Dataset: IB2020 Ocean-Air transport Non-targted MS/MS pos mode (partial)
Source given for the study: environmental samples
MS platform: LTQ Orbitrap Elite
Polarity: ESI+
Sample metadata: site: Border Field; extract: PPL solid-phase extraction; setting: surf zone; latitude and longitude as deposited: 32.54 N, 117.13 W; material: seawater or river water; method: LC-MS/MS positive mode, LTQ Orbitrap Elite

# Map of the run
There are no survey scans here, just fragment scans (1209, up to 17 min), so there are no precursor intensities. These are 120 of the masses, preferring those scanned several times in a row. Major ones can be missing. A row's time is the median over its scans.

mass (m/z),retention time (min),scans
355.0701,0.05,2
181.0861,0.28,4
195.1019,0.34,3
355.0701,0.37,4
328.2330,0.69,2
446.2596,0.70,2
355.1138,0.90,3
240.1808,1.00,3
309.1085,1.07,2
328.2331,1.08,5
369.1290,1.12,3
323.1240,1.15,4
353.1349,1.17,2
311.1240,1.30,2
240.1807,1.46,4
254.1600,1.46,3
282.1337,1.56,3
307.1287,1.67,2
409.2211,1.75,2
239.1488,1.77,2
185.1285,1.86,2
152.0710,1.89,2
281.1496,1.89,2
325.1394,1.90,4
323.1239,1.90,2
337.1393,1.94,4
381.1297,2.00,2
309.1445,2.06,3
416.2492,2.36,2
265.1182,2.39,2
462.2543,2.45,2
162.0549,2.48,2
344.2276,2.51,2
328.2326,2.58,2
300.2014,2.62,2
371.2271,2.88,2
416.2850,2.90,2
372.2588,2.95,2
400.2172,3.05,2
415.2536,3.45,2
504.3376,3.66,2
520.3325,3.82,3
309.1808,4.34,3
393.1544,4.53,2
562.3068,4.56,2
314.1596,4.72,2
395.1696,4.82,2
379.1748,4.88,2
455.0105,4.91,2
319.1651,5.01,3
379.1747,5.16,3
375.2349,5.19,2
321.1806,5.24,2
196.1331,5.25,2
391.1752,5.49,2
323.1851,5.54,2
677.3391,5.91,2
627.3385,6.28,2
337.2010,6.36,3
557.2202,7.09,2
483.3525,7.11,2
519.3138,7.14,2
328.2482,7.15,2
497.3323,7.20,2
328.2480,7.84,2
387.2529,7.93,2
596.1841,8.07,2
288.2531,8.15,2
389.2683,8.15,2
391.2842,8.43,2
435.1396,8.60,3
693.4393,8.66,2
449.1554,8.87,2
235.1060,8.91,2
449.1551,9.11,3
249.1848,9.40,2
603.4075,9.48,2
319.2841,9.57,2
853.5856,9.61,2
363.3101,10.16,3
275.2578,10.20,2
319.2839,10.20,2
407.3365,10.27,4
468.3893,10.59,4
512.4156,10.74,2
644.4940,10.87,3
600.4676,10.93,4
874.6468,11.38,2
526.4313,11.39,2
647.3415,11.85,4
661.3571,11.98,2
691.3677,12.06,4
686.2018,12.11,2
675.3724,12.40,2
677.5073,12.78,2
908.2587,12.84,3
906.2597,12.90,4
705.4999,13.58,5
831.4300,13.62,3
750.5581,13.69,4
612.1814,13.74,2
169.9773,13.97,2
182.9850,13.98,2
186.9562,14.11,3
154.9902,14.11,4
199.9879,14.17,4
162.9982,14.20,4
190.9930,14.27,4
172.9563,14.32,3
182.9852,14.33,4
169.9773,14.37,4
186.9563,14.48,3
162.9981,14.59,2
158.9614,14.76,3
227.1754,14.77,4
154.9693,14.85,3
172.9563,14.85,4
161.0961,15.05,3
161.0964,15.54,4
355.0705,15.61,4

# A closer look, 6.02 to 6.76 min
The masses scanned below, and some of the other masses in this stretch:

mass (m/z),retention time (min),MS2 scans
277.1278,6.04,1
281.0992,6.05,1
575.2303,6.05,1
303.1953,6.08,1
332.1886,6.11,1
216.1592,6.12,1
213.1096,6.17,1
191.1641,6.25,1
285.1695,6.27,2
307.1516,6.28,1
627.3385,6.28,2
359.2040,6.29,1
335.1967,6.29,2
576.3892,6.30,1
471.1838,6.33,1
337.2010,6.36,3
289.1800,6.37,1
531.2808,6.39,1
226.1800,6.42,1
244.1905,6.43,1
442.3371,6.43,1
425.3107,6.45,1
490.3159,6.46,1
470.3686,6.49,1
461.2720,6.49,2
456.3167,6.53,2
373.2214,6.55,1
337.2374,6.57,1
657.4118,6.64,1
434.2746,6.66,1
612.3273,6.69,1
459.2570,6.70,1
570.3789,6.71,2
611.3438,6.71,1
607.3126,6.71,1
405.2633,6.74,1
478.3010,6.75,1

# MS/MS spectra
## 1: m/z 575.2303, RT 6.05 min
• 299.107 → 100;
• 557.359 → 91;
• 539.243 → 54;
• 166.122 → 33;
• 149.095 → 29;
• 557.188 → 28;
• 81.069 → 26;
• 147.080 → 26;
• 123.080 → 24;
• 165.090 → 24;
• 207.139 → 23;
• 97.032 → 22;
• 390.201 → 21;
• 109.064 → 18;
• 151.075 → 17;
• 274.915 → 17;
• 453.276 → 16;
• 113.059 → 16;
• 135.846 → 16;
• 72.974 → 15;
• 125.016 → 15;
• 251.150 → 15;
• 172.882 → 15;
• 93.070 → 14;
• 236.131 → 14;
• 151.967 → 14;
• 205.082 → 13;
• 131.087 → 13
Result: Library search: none. Formula: undetermined. By mass alone: 166.122 C10H16NO+, 151.075 C9H11O2+, 149.095 C10H13O+, 123.080 C8H11O+, 113.059 C6H9O2+, 109.064 C7H9O+, 93.070 C7H9+, 81.069 C6H9+.

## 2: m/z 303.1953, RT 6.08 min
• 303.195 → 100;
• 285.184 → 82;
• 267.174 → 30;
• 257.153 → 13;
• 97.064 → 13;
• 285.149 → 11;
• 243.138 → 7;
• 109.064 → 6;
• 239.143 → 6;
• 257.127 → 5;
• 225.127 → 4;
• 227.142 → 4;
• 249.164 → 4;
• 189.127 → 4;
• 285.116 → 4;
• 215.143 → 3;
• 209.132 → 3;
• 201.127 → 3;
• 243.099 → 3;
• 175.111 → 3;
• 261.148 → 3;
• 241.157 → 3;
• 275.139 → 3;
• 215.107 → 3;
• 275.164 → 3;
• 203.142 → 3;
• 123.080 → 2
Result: Likely formula C19H26O3 ([M+H]+, ion C19H27O3+). Estimated probability 0.88.
Annotated peaks:
  97.064 C6H9O+
  109.064 C7H9O+
  189.127 C13H17O+
  201.127 C14H17O+
  209.132 C16H17+
  215.143 C15H19O+
  225.127 C16H17O+
  227.142 C16H19O+
  239.143 C17H19O+
  243.138 C16H19O2+
  249.164 C19H21+
  257.153 C17H21O2+
  267.174 C19H23O+
  285.184 C19H25O2+
  303.195 C19H27O3+ (precursor)

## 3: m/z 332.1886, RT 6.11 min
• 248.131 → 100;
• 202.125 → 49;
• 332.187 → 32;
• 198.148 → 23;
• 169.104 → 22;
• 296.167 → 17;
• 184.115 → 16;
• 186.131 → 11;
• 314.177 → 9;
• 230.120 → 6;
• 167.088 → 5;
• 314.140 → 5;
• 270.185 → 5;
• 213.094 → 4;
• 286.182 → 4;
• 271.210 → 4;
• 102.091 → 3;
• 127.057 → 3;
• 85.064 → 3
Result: Likely formula C16H29NO4S ([M+H]+, ion C16H30NO4S+). Estimated probability 0.92.
Annotated peaks:
  167.088 C10H15S+
  169.104 C10H17S+
  184.115 C10H18NS+
  186.131 C10H20NS+
  198.148 C11H20NO2+
  202.125 C10H20NOS+
  230.120 C11H20NO2S+
  248.131 C11H22NO3S+
  296.167 C16H26NO2S+
  314.177 C16H28NO3S+
  332.187 C16H30NO4S+ (precursor)

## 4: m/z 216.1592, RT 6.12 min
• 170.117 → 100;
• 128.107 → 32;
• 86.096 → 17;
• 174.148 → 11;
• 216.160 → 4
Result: [M+H]+ of C11H21NO3: Ethyl 3-(N-butylacetamido)propionate, CCCCN(CCC(=O)OCC)C(C)=O. Estimated probability 0.95.
Structure candidates for C11H21NO3 [M+H]+, most likely first:
  Ethyl 3-(N-butylacetamido)propionate, CCCCN(CCC(=O)OCC)C(C)=O 95%
  something else 5%
Annotated peaks:
  86.096 C5H12N+
  128.107 C7H14NO+
  170.117 C9H16NO2+
  174.148 C9H20NO2+
  216.160 C11H22NO3+ (precursor)

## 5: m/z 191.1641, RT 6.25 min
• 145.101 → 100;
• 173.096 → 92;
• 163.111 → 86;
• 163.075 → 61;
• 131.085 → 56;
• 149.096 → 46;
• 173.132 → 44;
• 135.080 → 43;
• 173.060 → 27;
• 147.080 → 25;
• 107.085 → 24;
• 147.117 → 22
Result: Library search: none. Formula: undetermined.

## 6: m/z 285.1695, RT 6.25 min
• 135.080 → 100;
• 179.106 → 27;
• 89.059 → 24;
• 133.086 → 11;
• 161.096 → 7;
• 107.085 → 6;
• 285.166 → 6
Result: Likely formula C15H24O5 ([M+H]+, ion C15H25O5+). Estimated probability 0.99.
Structure candidates for C15H24O5 [M+H]+, most likely first:
  CC1=CC2OCCOCCOCCOCCOC2C=C1 14%
  2-[2-[2-[2-(3-methylphenoxy)ethoxy]ethoxy]ethoxy]ethanol, Cc1cccc(OCCOCCOCCOCCO)c1 11%
  2-[2-[2-[2-(4-methylphenoxy)ethoxy]ethoxy]ethoxy]ethanol, Cc1ccc(OCCOCCOCCOCCO)cc1 11%
  something else 64%
Annotated peaks:
  89.059 C4H9O2+
  107.085 C8H11+
  133.086 C6H13O3+
  135.080 C9H11O+
  179.106 C11H15O2+
  285.166 C15H25O5+ (precursor)

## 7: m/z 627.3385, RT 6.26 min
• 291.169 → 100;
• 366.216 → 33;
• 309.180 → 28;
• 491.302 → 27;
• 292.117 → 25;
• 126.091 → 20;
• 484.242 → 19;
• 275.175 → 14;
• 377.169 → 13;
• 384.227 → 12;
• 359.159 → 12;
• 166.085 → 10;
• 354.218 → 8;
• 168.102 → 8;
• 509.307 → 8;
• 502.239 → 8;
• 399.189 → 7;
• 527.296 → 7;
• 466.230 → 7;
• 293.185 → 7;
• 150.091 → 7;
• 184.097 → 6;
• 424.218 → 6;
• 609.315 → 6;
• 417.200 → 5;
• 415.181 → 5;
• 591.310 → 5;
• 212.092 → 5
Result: Ion formula probably C33H47N4O8+. Estimated probability 0.59.
Annotated peaks:
  126.091 C7H12NO+
  150.091 C9H12NO+
  166.085 C9H12NO2+
  168.102 C9H14NO2+
  184.097 C9H14NO3+
  212.092 C10H14NO4+
  275.175 C16H23N2O2+
  291.169 C16H23N2O3+
  292.117 C15H18NO5+
  293.185 C16H25N2O3+
  309.180 C16H25N2O4+
  359.159 C19H23N2O5+
  366.216 C22H28N3O2+
  377.169 C19H25N2O6+
  384.227 C22H30N3O3+
  399.189 C22H27N2O5+
  415.181 C17H27N4O8+
  417.200 C22H29N2O6+
  484.242 C26H34N3O6+

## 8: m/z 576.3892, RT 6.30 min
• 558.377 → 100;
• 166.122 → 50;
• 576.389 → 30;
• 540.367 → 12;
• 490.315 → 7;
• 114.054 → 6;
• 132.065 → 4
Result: Ion formula probably C33H54NO7+. Estimated probability 0.76.
Annotated peaks:
  114.054 C5H8NO2+
  132.065 C5H10NO3+
  166.122 C10H16NO+
  490.315 C28H44NO6+
  540.367 C33H50NO5+
  558.377 C33H52NO6+
  576.389 C33H54NO7+ (precursor)

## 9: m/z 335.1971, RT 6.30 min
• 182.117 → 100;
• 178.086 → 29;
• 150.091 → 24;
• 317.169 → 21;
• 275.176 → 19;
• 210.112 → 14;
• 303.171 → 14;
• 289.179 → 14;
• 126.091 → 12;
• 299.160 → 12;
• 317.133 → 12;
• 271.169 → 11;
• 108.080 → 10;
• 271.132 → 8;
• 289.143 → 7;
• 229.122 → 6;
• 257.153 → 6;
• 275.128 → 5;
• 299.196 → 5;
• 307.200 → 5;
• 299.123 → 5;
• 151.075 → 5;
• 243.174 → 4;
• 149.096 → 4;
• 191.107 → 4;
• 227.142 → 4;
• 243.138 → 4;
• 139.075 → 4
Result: Ion formula probably C18H27N2O4+. Estimated probability 0.77.
Annotated peaks:
  108.080 C7H10N+
  126.091 C7H12NO+
  139.075 C8H11O2+
  149.096 C10H13O+
  150.091 C9H12NO+
  151.075 C9H11O2+
  178.086 C10H12NO2+
  182.117 C10H16NO2+
  191.107 C12H15O2+
  210.112 C11H16NO3+
  227.142 C16H19O+
  229.122 C15H17O2+
  243.138 C16H19O2+
  243.174 C17H23O+
  257.153 C17H21O2+
  271.132 C17H19O3+
  289.143 C17H21O4+
  307.200 C17H27N2O3+

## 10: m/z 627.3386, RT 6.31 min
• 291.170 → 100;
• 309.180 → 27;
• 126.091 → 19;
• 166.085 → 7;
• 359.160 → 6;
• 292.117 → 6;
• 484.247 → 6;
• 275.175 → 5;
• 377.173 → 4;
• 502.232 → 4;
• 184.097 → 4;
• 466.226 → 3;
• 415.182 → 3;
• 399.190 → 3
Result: Ion formula probably C33H47N4O8+. This spectrum alone may not be enough to confirm it. Estimated probability 0.55.
Annotated peaks:
  126.091 C7H12NO+
  166.085 C9H12NO2+
  275.175 C16H23N2O2+
  291.170 C16H23N2O3+
  292.117 C15H18NO5+
  309.180 C16H25N2O4+
  359.160 C19H23N2O5+
  377.173 C24H25O4+
  484.247 C31H34NO4+

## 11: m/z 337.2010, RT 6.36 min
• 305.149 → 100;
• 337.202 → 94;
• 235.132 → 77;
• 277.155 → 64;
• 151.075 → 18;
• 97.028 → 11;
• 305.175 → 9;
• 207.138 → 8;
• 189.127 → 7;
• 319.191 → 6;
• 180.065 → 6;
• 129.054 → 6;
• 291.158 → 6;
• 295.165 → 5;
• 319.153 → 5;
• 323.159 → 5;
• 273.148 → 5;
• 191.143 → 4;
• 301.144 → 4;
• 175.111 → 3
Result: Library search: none. Formula: undetermined. By mass alone: 151.075 C9H11O2+, 129.054 C6H9O3+, 97.028 C5H5O2+.

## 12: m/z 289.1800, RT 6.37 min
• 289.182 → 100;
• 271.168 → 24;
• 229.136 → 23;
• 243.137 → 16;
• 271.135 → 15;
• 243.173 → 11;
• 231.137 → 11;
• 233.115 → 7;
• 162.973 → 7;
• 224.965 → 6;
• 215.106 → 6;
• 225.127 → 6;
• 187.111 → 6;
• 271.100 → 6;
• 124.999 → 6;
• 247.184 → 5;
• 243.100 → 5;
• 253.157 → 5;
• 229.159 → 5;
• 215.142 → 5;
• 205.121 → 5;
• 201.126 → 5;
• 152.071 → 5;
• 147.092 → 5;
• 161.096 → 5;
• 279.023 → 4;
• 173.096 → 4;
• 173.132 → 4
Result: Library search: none. Formula: undetermined. Precursor loses H2O to 271.168, 2 H2O to 253.157, CH2O2 to 243.173, C2H6O to 243.137. By mass alone: 173.132 C13H17+.

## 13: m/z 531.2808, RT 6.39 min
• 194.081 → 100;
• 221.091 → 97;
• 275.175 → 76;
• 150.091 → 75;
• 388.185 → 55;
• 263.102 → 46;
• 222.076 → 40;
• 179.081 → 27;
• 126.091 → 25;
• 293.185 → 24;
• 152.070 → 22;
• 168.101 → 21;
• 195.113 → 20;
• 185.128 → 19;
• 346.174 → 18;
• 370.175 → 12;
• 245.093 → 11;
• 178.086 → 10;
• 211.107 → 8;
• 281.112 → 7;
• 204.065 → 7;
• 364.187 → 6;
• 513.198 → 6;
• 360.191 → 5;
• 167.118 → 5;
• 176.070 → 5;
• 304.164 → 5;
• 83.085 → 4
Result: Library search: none. Ranked ion formulas (unconfirmed): C27H39N4O7+, score 0.34. By mass alone: 152.070 C8H10NO2+, 150.091 C9H12NO+, 126.091 C7H12NO+.

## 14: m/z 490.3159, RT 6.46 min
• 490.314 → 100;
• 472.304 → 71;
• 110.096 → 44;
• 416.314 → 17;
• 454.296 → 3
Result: Ion formula C28H44NO6+; adduct and structure open. Estimated probability 1.00.
Structure candidates for C28H43NO6 [M+H]+, most likely first:
  Borrelidin, CC1CC(C)CC(C)C(O)C(C#N)=CC=CCC(C2CCCC2C(=O)O)OC(=O)CC(O)C(C)C1 14%
  something else 86%
Annotated peaks:
  110.096 C7H12N+
  416.314 C26H42NO3+
  472.304 C28H42NO5+
  490.314 C28H44NO6+ (precursor)

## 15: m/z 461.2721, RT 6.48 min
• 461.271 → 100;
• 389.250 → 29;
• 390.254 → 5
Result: [M+Na]+ of C21H42O9; a weak lead is CCCCCCOCCOCCOCCOCCOCCOCCOCCC(=O)O or something close to it. Estimated probability 0.51. Class: Carboxylic acids and derivatives.
Structure candidates for C21H42O9 [M+Na]+, most likely first:
  CCCCCCOCCOCCOCCOCCOCCOCCOCCC(=O)O 38%
  CC(O)COC(C)COC(C)COC(C)COC(C)COC(C)COCCC(=O)O 17%
  CC(O)COC(C)COC(C)COC(C)COC(C)COC(C)COC(C)C(=O)O (in silico) 3%
  something else 42%
Annotated peaks:
  389.250 C18H38NaO7+
  461.271 C21H42NaO9+ (precursor)

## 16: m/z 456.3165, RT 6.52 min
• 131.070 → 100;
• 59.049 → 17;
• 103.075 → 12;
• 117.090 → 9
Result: Elutes with scan 15, and the two masses fit one molecule, C21H42O9, as [M+Na]+ there and [M+NH4]+ here. So this ion is probably C21H46NO9+.
Structure candidates for C21H42O9 [M+NH4]+, most likely first:
  CC(O)COC(C)COC(C)COC(C)COC(C)COC(C)COC(C)C(=O)O (in silico) 15%
  CC(O)COC(C)COC(C)COC(C)COC(C)COC(C)COCCC(=O)O 5%
  something else 80%
Annotated peaks:
  59.049 C3H7O+
  103.075 C5H11O2+
  117.090 C6H13O2+
  131.070 C6H11O3+

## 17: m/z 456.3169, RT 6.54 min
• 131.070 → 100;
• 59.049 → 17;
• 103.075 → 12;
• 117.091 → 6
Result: Comes out with scan 15, and together they fit one molecule, C21H42O9, as [M+Na]+ there and [M+NH4]+ here. The ion is then C21H46NO9+.
Structure candidates for C21H42O9 [M+NH4]+, most likely first:
  CC(O)COC(C)COC(C)COC(C)COC(C)COC(C)COC(C)C(=O)O (in silico) 15%
  CC(O)COC(C)COC(C)COC(C)COC(C)COC(C)COCCC(=O)O 5%
  something else 80%
Annotated peaks:
  59.049 C3H7O+
  103.075 C5H11O2+
  117.091 C6H13O2+
  131.070 C6H11O3+

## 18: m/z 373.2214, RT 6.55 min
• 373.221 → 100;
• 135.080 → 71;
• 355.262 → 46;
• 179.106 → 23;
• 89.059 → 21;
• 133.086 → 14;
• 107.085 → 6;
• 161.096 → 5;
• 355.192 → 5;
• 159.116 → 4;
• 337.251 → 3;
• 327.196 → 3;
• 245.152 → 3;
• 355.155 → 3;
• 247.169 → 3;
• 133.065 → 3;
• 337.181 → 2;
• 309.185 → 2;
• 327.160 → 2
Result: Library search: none. Formula: undetermined. By mass alone: 159.116 C12H15+, 135.080 C9H11O+, 133.086 C6H13O3+, 107.085 C8H11+, 89.059 C4H9O2+.

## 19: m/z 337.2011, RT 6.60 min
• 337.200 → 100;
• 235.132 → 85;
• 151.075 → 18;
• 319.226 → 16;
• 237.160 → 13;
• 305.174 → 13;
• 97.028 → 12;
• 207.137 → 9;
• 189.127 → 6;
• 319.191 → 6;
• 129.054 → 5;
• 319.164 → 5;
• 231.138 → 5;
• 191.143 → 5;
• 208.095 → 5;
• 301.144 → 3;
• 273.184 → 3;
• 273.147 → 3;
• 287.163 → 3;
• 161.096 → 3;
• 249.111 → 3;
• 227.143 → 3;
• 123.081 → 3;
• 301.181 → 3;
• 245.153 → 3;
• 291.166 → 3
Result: Likely formula C19H28O5 ([M+H]+, ion C19H29O5+). Estimated probability 0.80.
Annotated peaks:
  97.028 C5H5O2+
  129.054 C6H9O3+
  151.075 C9H11O2+
  189.127 C13H17O+
  191.143 C13H19O+
  207.137 C13H19O2+
  231.138 C15H19O2+
  235.132 C14H19O3+
  305.174 C18H25O4+
  337.200 C19H29O5+ (precursor)

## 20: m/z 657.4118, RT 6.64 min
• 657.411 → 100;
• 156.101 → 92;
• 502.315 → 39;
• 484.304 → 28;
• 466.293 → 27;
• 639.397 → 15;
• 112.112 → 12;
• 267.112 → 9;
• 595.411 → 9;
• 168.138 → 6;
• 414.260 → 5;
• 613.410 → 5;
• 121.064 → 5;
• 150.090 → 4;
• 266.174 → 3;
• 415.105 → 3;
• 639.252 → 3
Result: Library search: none. Formula: undetermined. By mass alone: 168.138 C10H18NO+, 156.101 C8H14NO2+, 121.064 C8H9O+, 112.112 C7H14N+.

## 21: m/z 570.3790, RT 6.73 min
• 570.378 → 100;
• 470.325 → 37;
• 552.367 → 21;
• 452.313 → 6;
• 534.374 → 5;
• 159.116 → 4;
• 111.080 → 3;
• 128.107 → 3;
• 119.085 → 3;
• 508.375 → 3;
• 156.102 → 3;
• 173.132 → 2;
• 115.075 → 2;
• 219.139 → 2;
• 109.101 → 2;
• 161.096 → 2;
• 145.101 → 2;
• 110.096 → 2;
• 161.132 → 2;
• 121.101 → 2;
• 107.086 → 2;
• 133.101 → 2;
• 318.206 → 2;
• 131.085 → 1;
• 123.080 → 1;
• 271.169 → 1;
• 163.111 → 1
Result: Ion formula probably C34H52NO6+. Estimated probability 0.79.
Annotated peaks:
  107.086 C8H11+
  109.101 C8H13+
  110.096 C7H12N+
  111.080 C7H11O+
  115.075 C6H11O2+
  119.085 C9H11+
  121.101 C9H13+
  128.107 C7H14NO+
  133.101 C10H13+
  145.101 C11H13+
  156.102 C8H14NO2+
  159.116 C12H15+
  161.096 C11H13O+
  161.132 C12H17+
  173.132 C13H17+
  318.206 C19H28NO3+
  452.313 C29H42NO3+
  470.325 C29H44NO4+
  552.367 C34H50NO5+
  570.378 C34H52NO6+ (precursor)

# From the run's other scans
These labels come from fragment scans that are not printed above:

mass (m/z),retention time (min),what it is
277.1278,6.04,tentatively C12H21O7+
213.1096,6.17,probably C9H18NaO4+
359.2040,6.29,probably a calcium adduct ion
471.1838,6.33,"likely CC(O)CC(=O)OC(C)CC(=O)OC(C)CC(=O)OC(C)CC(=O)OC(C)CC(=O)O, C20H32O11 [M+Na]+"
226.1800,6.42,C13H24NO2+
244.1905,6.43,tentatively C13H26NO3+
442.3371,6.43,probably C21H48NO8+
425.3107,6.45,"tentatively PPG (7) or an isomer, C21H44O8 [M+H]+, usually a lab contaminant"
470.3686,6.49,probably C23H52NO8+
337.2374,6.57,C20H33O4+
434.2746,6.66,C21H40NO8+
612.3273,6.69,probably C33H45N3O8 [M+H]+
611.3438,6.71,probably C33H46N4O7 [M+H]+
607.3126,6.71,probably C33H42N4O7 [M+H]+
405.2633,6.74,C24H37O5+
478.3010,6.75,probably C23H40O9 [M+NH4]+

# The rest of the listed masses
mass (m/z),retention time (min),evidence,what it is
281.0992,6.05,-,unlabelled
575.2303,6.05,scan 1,unlabelled
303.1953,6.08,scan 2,probably C19H26O3 [M+H]+
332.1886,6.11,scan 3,probably C16H29NO4S [M+H]+
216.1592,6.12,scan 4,"Ethyl 3-(N-butylacetamido)propionate, C11H21NO3 [M+H]+"
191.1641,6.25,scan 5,unlabelled
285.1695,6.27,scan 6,probably C15H24O5 [M+H]+
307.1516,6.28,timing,probably [M+Na]+ of the molecule that gives 285.1695 (C15H24O5)
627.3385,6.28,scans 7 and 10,tentatively C33H47N4O8+
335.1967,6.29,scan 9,tentatively C18H27N2O4+
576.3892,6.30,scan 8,tentatively C33H54NO7+
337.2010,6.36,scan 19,probably C19H28O5 [M+H]+
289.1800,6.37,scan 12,unlabelled
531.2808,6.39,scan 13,unlabelled
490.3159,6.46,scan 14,C28H44NO6+
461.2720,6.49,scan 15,"tentatively CCCCCCOCCOCCOCCOCCOCCOCCOCCC(=O)O or an isomer, C21H42O9 [M+Na]+, usually a lab contaminant"
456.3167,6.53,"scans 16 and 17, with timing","probably [M+NH4]+ of the molecule that gives 461.2720 (tentatively CCCCCCOCCOCCOCCOCCOCCOCCOCCC(=O)O or an isomer), usually a lab contaminant"
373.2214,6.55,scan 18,unlabelled
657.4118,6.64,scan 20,unlabelled
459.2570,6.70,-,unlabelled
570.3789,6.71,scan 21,tentatively C34H52NO6+

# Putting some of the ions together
- At 6.27 min, 2 masses probably come from one molecule, C15H24O5: 285.1695 [M+H]+ and 307.1516 [M+Na]+.
- At 6.49 min, 2 masses probably come from one molecule, tentatively CCCCCCOCCOCCOCCOCCOCCOCCOCCC(=O)O or an isomer (C21H42O9), usually a lab contaminant: 461.2720 [M+Na]+ and 456.3167 [M+NH4]+.